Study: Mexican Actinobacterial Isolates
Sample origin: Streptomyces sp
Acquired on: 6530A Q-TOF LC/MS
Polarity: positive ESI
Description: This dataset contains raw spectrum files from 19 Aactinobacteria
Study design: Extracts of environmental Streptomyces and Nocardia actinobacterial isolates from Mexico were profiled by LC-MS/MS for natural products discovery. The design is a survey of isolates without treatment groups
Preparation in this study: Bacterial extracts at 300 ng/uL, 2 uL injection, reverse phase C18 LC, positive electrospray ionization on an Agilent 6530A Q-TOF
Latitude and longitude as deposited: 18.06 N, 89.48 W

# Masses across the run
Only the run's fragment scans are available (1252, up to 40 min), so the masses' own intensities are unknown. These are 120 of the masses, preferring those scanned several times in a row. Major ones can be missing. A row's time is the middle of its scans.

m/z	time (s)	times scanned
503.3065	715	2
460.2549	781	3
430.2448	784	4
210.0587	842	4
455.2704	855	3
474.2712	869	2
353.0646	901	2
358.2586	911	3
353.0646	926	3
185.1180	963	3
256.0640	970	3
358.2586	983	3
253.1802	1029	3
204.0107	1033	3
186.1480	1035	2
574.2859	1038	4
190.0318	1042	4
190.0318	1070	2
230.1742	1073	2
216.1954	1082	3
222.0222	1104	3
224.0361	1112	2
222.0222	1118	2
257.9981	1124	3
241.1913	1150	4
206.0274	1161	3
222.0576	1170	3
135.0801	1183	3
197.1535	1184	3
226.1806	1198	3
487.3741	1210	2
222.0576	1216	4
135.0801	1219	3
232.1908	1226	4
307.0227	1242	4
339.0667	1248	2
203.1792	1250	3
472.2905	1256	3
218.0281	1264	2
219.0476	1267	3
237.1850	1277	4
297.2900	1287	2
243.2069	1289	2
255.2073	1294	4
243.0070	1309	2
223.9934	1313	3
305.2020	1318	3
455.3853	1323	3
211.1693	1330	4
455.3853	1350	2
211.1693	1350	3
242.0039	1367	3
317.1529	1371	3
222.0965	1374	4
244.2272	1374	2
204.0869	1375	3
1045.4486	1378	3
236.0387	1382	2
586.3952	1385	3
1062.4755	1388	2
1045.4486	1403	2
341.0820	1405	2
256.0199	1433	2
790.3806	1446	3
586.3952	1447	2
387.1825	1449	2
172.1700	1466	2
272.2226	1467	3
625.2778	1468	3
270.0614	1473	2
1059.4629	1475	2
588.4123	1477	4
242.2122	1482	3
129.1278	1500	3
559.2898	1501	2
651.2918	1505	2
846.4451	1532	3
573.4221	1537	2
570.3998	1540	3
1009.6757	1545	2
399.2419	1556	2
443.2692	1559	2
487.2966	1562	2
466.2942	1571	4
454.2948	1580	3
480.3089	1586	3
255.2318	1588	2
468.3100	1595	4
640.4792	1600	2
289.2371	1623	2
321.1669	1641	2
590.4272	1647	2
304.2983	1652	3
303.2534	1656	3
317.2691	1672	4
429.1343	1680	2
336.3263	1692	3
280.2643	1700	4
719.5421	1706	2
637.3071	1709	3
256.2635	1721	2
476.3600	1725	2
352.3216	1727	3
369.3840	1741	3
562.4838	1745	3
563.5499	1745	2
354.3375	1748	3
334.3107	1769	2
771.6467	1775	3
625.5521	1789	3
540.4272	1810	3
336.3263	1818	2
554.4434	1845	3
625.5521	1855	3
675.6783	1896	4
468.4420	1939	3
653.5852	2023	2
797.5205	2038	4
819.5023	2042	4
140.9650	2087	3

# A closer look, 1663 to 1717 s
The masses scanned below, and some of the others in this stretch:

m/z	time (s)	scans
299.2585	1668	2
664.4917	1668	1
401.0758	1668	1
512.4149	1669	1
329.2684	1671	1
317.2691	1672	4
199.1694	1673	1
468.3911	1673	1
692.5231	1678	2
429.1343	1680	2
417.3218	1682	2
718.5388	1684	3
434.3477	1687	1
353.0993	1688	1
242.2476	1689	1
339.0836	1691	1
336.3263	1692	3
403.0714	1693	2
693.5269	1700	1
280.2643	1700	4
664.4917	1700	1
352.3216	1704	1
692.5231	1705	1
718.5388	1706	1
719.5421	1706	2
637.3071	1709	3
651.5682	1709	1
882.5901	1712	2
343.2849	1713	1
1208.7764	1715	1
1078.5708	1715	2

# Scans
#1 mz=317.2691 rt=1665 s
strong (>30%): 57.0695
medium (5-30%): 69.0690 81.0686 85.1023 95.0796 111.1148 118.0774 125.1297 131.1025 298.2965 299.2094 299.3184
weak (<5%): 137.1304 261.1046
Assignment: Ion C18H37O4+, likely [M+H]+ of C18H36O4; structure open. Estimated probability 0.72.
Assigned peaks:
137.1304 C10H17+
111.1148 C8H15+
85.1023 C6H13+
81.0686 C6H9+
69.0690 C5H9+
57.0695 C4H9+

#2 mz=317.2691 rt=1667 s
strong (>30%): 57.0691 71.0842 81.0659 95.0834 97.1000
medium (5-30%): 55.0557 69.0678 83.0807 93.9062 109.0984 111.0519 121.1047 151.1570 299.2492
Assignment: Ion C18H37O4+, likely [M+H]+ of C18H36O4; structure open. Estimated probability 0.95.
Assigned peaks:
97.1000 C7H13+
71.0842 C5H11+
57.0691 C4H9+
55.0557 C4H7+

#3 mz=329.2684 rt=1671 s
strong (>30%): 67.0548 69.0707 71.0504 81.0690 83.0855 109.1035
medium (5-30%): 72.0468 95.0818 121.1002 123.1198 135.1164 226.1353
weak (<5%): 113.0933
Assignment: Ion C19H37O4+, likely [M+H]+ of C19H36O4; structure open. Estimated probability 0.77. Class: Fatty Acyls.
Assigned peaks:
135.1164 C10H15+
121.1002 C9H13+
83.0855 C6H11+
81.0690 C6H9+
71.0504 C4H7O+
69.0707 C5H9+
67.0548 C5H7+

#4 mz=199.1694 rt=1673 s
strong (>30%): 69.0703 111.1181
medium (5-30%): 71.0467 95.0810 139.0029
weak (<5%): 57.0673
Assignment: Ion formula C12H23O2+; adduct and structure open. Estimated probability 1.00.
Assigned peaks:
111.1181 C8H15+ (loss of C4H8O2)
69.0703 C5H9+ (loss of C7H14O2)

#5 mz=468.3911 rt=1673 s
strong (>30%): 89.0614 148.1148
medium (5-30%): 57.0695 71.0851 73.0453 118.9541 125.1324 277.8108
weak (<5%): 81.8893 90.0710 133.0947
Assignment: Tentative composition C28H51N3NaO+. Some main peaks are unassigned, so the spectrum may be mixed.

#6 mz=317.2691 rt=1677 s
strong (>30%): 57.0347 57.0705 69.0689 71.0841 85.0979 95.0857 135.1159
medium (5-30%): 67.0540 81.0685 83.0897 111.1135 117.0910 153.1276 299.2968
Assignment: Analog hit: MG 18:0 | [M+H]+ | delta -42.0470 | -C3H6. 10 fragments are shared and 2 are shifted. Formula C18H36O4, [M+H]+. Most simply C3H6 fewer (shorter chain), position undetermined. Treat the relationship as a lead only.
Assigned peaks:
135.1159 C10H15+
95.0857 C7H11+
81.0685 C6H9+
71.0841 C5H11+
69.0689 C5H9+
67.0540 C5H7+
57.0705 C4H9+
57.0347 C3H5O+

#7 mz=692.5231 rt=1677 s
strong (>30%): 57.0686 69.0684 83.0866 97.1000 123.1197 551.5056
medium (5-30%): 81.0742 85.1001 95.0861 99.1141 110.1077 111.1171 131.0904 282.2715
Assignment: Lipid: PE 32:0 (C37H74NO8P, [M+H]+).
Assigned peaks:
551.5056 C35H67O4+ (loss of C2H8NO4P)
111.1171 C8H15+
97.1000 C7H13+
95.0861 C7H11+
85.1001 C6H13+
83.0866 C6H11+
69.0684 C5H9+
57.0686 C4H9+

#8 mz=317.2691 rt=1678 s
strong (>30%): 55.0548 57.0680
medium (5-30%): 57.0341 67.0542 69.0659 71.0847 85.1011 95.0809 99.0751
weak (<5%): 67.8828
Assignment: Ion C18H37O4+, likely [M+H]+ of C18H36O4; structure open. Estimated probability 0.94.
Assigned peaks:
85.1011 C6H13+
71.0847 C5H11+
67.0542 C5H7+
57.0680 C4H9+
57.0341 C3H5O+
55.0548 C4H7+

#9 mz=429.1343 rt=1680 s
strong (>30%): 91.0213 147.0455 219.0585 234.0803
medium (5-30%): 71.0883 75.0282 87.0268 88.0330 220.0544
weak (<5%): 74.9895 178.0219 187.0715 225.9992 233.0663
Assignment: No annotation.

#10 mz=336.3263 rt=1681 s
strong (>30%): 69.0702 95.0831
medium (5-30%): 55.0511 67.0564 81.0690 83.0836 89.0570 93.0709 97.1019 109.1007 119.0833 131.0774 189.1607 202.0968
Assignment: Ion formula C22H42NO+; adduct and structure open. Estimated probability 0.99.
Assigned peaks:
109.1007 C8H13+
97.1019 C7H13+
93.0709 C7H9+
83.0836 C6H11+
81.0690 C6H9+
69.0702 C5H9+

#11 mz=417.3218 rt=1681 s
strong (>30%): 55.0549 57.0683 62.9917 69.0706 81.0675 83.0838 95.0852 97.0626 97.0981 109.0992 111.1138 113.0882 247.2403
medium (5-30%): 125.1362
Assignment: Low-mass fragments fit 83.0838 C6H11+, 69.0706 C5H9+, 57.0683 C4H9+, 55.0549 C4H7+.

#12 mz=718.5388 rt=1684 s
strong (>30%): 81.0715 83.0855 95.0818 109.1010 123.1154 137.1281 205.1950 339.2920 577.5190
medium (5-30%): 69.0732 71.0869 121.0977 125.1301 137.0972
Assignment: Fragments are those of a phosphatidylethanolamine. Mass fits PE 34:1, C39H76NO8P, as [M+H]+.
Assigned peaks:
577.5190 C37H69O4+ (loss of C2H8NO4P)
205.1950 C15H25+
137.0972 C9H13O+
123.1154 C9H15+
109.1010 C8H13+
83.0855 C6H11+
81.0715 C6H9+
71.0869 C5H11+

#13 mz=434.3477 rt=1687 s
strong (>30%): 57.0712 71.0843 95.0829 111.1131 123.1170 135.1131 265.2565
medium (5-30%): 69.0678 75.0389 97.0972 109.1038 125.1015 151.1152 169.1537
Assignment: Tentative composition C23H48NO6+. Some main peaks are unassigned, so the spectrum may be mixed.

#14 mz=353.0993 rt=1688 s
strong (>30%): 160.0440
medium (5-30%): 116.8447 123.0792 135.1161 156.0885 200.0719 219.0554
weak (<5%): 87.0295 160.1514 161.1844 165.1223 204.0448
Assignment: [M+H]+ of C16H20N2O3S2, probably Watasemycin B, CC1SC(c2ccccc2O)=NC1C1SCC(C)(C(=O)O)N1C. Estimated probability 0.70.
Assigned peaks:
160.0440 C6H10NO2S+ (loss of C10H11NOS)
135.1161 C10H15+
123.0792 C8H11O+
Chance of each structure for C16H20N2O3S2 [M+H]+:
Watasemycin B, CC1SC(c2ccccc2O)=NC1C1SCC(C)(C(=O)O)N1C: 0.70
something else: 0.30

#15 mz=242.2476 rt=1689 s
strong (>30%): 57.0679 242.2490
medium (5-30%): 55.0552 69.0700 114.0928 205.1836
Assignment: Tentatively Pentadecanamide, CCCCCCCCCCCCCCC(N)=O or a related isomer (C15H31NO, [M+H]+). Estimated probability 0.53.
Assigned peaks:
242.2490 precursor
114.0928 C6H12NO+ (loss of C9H20)
69.0700 C5H9+ (loss of C10H23NO)
57.0679 C4H9+ (loss of C11H23NO)
55.0552 C4H7+ (loss of C11H25NO)

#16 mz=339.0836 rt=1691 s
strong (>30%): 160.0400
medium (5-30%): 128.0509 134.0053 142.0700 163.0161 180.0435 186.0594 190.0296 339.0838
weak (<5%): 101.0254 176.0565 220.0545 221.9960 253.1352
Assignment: Likely Pyochelin Methyl Ester, COC(=O)C1CSC(C2CSC(c3ccccc3O)=N2)N1C or a close isomer (C15H18N2O3S2, [M+H]+). Estimated probability 0.80.
Assigned peaks:
339.0838 precursor
190.0296 C10H8NOS+ (loss of C5H11NO2S)
186.0594 C8H12NO2S+ (loss of C7H7NOS)
176.0565 C7H14NS2+ (loss of C8H5NO3)
160.0400 C9H6NO2+ (loss of C6H13NOS2)
142.0700 C7H12NS+ (loss of C8H7NO3S)
134.0053 C7H4NS+
Chance of each structure for C15H18N2O3S2 [M+H]+:
Pyochelin Methyl Ester, COC(=O)C1CSC(C2CSC(c3ccccc3O)=N2)N1C: 0.14
Thiazostatin B, CN1C(C2CSC(c3ccccc3O)=N2)SCC1(C)C(=O)O: 0.14
something else: 0.72

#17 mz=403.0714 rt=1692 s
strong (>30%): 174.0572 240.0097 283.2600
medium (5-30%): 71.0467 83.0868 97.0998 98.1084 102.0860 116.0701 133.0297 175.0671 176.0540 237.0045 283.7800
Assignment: Low-mass fragments fit 116.0701 C5H10NO2+, 97.0998 C7H13+, 83.0868 C6H11+.

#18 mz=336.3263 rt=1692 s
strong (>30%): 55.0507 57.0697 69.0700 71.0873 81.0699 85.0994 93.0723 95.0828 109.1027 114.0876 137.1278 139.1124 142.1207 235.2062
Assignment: Tentative composition C22H42NO+. Estimated probability 0.81.
Assigned peaks:
235.2062 C16H27O+ (loss of C6H15N)
142.1207 C8H16NO+ (loss of C14H26)
139.1124 C9H15O+ (loss of C13H27N)
109.1027 C8H13+
85.0994 C6H13+
81.0699 C6H9+
71.0873 C5H11+
69.0700 C5H9+
57.0697 C4H9+

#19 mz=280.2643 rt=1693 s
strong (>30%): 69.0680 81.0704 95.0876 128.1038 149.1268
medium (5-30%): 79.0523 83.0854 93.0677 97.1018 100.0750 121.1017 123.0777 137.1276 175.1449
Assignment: Ion formula C18H34NO+; adduct and structure open. Estimated probability 0.94.
Assigned peaks:
121.1017 C9H13+ (loss of C9H21NO)
100.0750 C5H10NO+ (loss of C13H24)
97.1018 C7H13+ (loss of C11H21NO)
83.0854 C6H11+ (loss of C12H23NO)
81.0704 C6H9+ (loss of C12H25NO)
79.0523 C6H7+
69.0680 C5H9+

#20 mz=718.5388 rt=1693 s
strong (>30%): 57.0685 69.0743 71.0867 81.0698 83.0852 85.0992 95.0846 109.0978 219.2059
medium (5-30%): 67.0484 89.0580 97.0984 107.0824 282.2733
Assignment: Ion formula C39H77NO8P+; adduct and structure open. Estimated probability 0.99. Class: Glycerophospholipids.
Assigned peaks:
95.0846 C7H11+
85.0992 C6H13+
83.0852 C6H11+
81.0698 C6H9+
71.0867 C5H11+
57.0685 C4H9+

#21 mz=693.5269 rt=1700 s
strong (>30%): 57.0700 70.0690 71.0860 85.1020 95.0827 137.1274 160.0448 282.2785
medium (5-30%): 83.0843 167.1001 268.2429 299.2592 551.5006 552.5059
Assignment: Precursor loses C2H8NO4P to 552.5059. Low-mass fragments fit 85.1020 C6H13+, 83.0843 C6H11+, 71.0860 C5H11+, 57.0700 C4H9+.

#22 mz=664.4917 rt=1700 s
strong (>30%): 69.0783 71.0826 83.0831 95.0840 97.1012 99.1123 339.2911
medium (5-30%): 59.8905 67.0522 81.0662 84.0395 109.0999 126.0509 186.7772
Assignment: Ion formula C35H71NO8P+; adduct and structure open. Some main peaks are unassigned, so the spectrum may be mixed.

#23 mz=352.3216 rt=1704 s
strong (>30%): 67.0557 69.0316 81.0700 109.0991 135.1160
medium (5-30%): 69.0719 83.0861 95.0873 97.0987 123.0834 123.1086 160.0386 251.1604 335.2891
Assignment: Tentative composition C22H42NO2+. Estimated probability 0.79.
Assigned peaks:
135.1160 C10H15+
95.0873 C7H11+
83.0861 C6H11+
81.0700 C6H9+
69.0316 C4H5O+
67.0557 C5H7+

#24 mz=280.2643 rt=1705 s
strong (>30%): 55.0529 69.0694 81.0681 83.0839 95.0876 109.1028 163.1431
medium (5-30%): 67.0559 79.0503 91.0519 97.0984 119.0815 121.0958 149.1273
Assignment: Ion formula C18H34NO+; adduct and structure open. A better scan would help confirm this. Estimated probability 0.98.
Assigned peaks:
109.1028 C8H13+ (loss of C10H21NO)
83.0839 C6H11+ (loss of C12H23NO)
81.0681 C6H9+ (loss of C12H25NO)
69.0694 C5H9+
67.0559 C5H7+
55.0529 C4H7+

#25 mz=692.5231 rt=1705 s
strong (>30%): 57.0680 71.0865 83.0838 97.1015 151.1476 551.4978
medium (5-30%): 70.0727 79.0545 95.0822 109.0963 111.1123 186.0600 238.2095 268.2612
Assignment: Fragments are those of a phosphatidylethanolamine. Mass fits PE 32:0, C37H74NO8P, as [M+H]+.
Assigned peaks:
268.2612 C17H34NO+
151.1476 C11H19+
97.1015 C7H13+
83.0838 C6H11+
79.0545 C6H7+
71.0865 C5H11+
57.0680 C4H9+

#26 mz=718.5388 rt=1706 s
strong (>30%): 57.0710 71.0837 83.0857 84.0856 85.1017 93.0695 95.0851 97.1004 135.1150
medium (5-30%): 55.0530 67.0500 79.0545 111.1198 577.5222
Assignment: Ion formula C39H77NO8P+; adduct and structure open. Estimated probability 0.99. Class: Glycerophospholipids.
Assigned peaks:
577.5222 C37H69O4+ (loss of C2H8NO4P)
135.1150 C10H15+
97.1004 C7H13+
95.0851 C7H11+
93.0695 C7H9+
85.1017 C6H13+
83.0857 C6H11+
79.0545 C6H7+
71.0837 C5H11+
57.0710 C4H9+
55.0530 C4H7+

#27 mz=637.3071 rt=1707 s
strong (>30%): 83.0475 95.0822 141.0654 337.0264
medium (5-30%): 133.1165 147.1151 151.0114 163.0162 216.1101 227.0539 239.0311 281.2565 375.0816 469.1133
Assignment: Tentatively Neomycin, NCC1OC(OC2C(CO)OC(OC3C(O)C(N)CC(N)C3OC3OC(CN)C(O)C(O)C3N)C2O)C(N)C(O)C1O or a related isomer (C23H46N6O13, [M+Na]+). A better scan would help confirm this. Estimated probability 0.57.
Assigned peaks:
469.1133 C11H22N6NaO13+ (loss of C12H24)
375.0816 C8H20N2NaO13+

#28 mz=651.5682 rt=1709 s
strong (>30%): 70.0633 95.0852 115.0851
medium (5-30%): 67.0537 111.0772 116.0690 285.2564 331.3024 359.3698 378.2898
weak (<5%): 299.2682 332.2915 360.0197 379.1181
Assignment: Tentatively CCCCCCCCC=CCCCCCCCCCCCC(=O)OC(CCCCC)CCCCCC(=O)NC(CCCN)C(=O)O or a related isomer (C39H74N2O5, [M+H]+). Estimated probability 0.52. Class: Carboxylic acids and derivatives.
Assigned peaks:
359.3698 C26H47+
331.3024 C23H39O+
299.2682 C17H35N2O2+
116.0690 C5H10NO2+
115.0851 C5H11N2O+
95.0852 C7H11+
70.0633 C4H8N+
67.0537 C5H7+

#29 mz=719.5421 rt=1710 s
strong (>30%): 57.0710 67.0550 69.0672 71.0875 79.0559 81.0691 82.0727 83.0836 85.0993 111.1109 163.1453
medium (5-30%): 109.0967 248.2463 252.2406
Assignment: Low-mass fragments fit 85.0993 C6H13+, 83.0836 C6H11+, 79.0559 C6H7+, 67.0550 C5H7+, 57.0710 C4H9+.

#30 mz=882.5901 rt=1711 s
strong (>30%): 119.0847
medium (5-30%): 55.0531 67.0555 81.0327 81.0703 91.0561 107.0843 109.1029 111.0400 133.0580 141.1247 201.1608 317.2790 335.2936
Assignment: Low-mass fragments fit 109.1029 C8H13+, 81.0703 C6H9+, 67.0555 C5H7+, 55.0531 C4H7+.

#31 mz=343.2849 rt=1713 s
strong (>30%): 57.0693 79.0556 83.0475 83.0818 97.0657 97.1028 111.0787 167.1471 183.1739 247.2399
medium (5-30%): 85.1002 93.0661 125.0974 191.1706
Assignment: Tentative composition C20H39O4+. Estimated probability 0.82. Class: Fatty Acyls.
Assigned peaks:
247.2399 C18H31+
183.1739 C12H23O+ (loss of C8H16O3)
125.0974 C8H13O+
111.0787 C7H11O+
97.1028 C7H13+
97.0657 C6H9O+
85.1002 C6H13+
83.0475 C5H7O+
79.0556 C6H7+
57.0693 C4H9+
Chance of each structure for C20H38O4 [M+H]+:
dibutyl dodecanedioate, CCCCOC(=O)CCCCCCCCCCC(=O)OCCCC: 0.17
something else: 0.83

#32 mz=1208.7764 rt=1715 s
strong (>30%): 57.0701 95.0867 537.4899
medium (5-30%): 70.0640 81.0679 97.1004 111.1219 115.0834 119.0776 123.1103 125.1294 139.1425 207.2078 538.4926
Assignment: Low-mass fragments fit 97.1004 C7H13+, 95.0867 C7H11+, 70.0640 C4H8N+, 57.0701 C4H9+. Often a marker: 70.0640 (proline immonium); isomers are possible.

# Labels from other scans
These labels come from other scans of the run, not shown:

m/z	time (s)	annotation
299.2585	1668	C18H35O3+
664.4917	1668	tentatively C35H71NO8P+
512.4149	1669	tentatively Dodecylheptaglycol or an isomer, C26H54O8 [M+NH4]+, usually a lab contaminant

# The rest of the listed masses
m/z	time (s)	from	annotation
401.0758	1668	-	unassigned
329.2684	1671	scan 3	probably C19H36O4 [M+H]+
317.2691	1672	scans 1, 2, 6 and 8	probably C18H36O4 [M+H]+
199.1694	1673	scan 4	C12H23O2+
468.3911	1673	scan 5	tentatively C28H51N3NaO+ (the spectrum may be mixed)
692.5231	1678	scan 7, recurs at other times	PE 32:0, C37H74NO8P [M+H]+ (perhaps background, or a peak's tail)
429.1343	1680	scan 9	unassigned
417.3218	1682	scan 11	unassigned
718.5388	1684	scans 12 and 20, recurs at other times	PE 34:1, C39H76NO8P [M+H]+ (perhaps background, or a peak's tail)
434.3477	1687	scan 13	tentatively C23H48NO6+ (the spectrum may be mixed)
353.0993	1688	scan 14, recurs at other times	likely Watasemycin B, C16H20N2O3S2 [M+H]+ (perhaps background, or a peak's tail)
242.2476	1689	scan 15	tentatively Pentadecanamide or an isomer, C15H31NO [M+H]+
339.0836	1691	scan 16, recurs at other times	likely Pyochelin Methyl Ester or an isomer, C15H18N2O3S2 [M+H]+ (perhaps background, or a peak's tail)
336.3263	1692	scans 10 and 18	C22H42NO+
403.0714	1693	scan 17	unassigned
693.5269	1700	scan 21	unassigned
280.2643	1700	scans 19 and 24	C18H34NO+
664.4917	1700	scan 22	probably C35H71NO8P+ (the spectrum may be mixed)
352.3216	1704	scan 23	tentatively C22H42NO2+
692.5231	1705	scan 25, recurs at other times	PE 32:0, C37H74NO8P [M+H]+ (perhaps background, or a peak's tail)
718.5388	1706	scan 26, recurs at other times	C39H77NO8P+ (perhaps background, or a peak's tail)
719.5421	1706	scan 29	unassigned
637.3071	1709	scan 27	tentatively Neomycin or an isomer, C23H46N6O13 [M+Na]+
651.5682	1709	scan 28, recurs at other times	tentatively CCCCCCCCC=CCCCCCCCCCCCC(=O)OC(CCCCC)CCCCCC(=O)NC(CCCN)C(=O)O or an isomer, C39H74N2O5 [M+H]+ (perhaps background, or a peak's tail)
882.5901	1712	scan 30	unassigned
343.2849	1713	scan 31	tentatively C20H39O4+
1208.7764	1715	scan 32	unassigned
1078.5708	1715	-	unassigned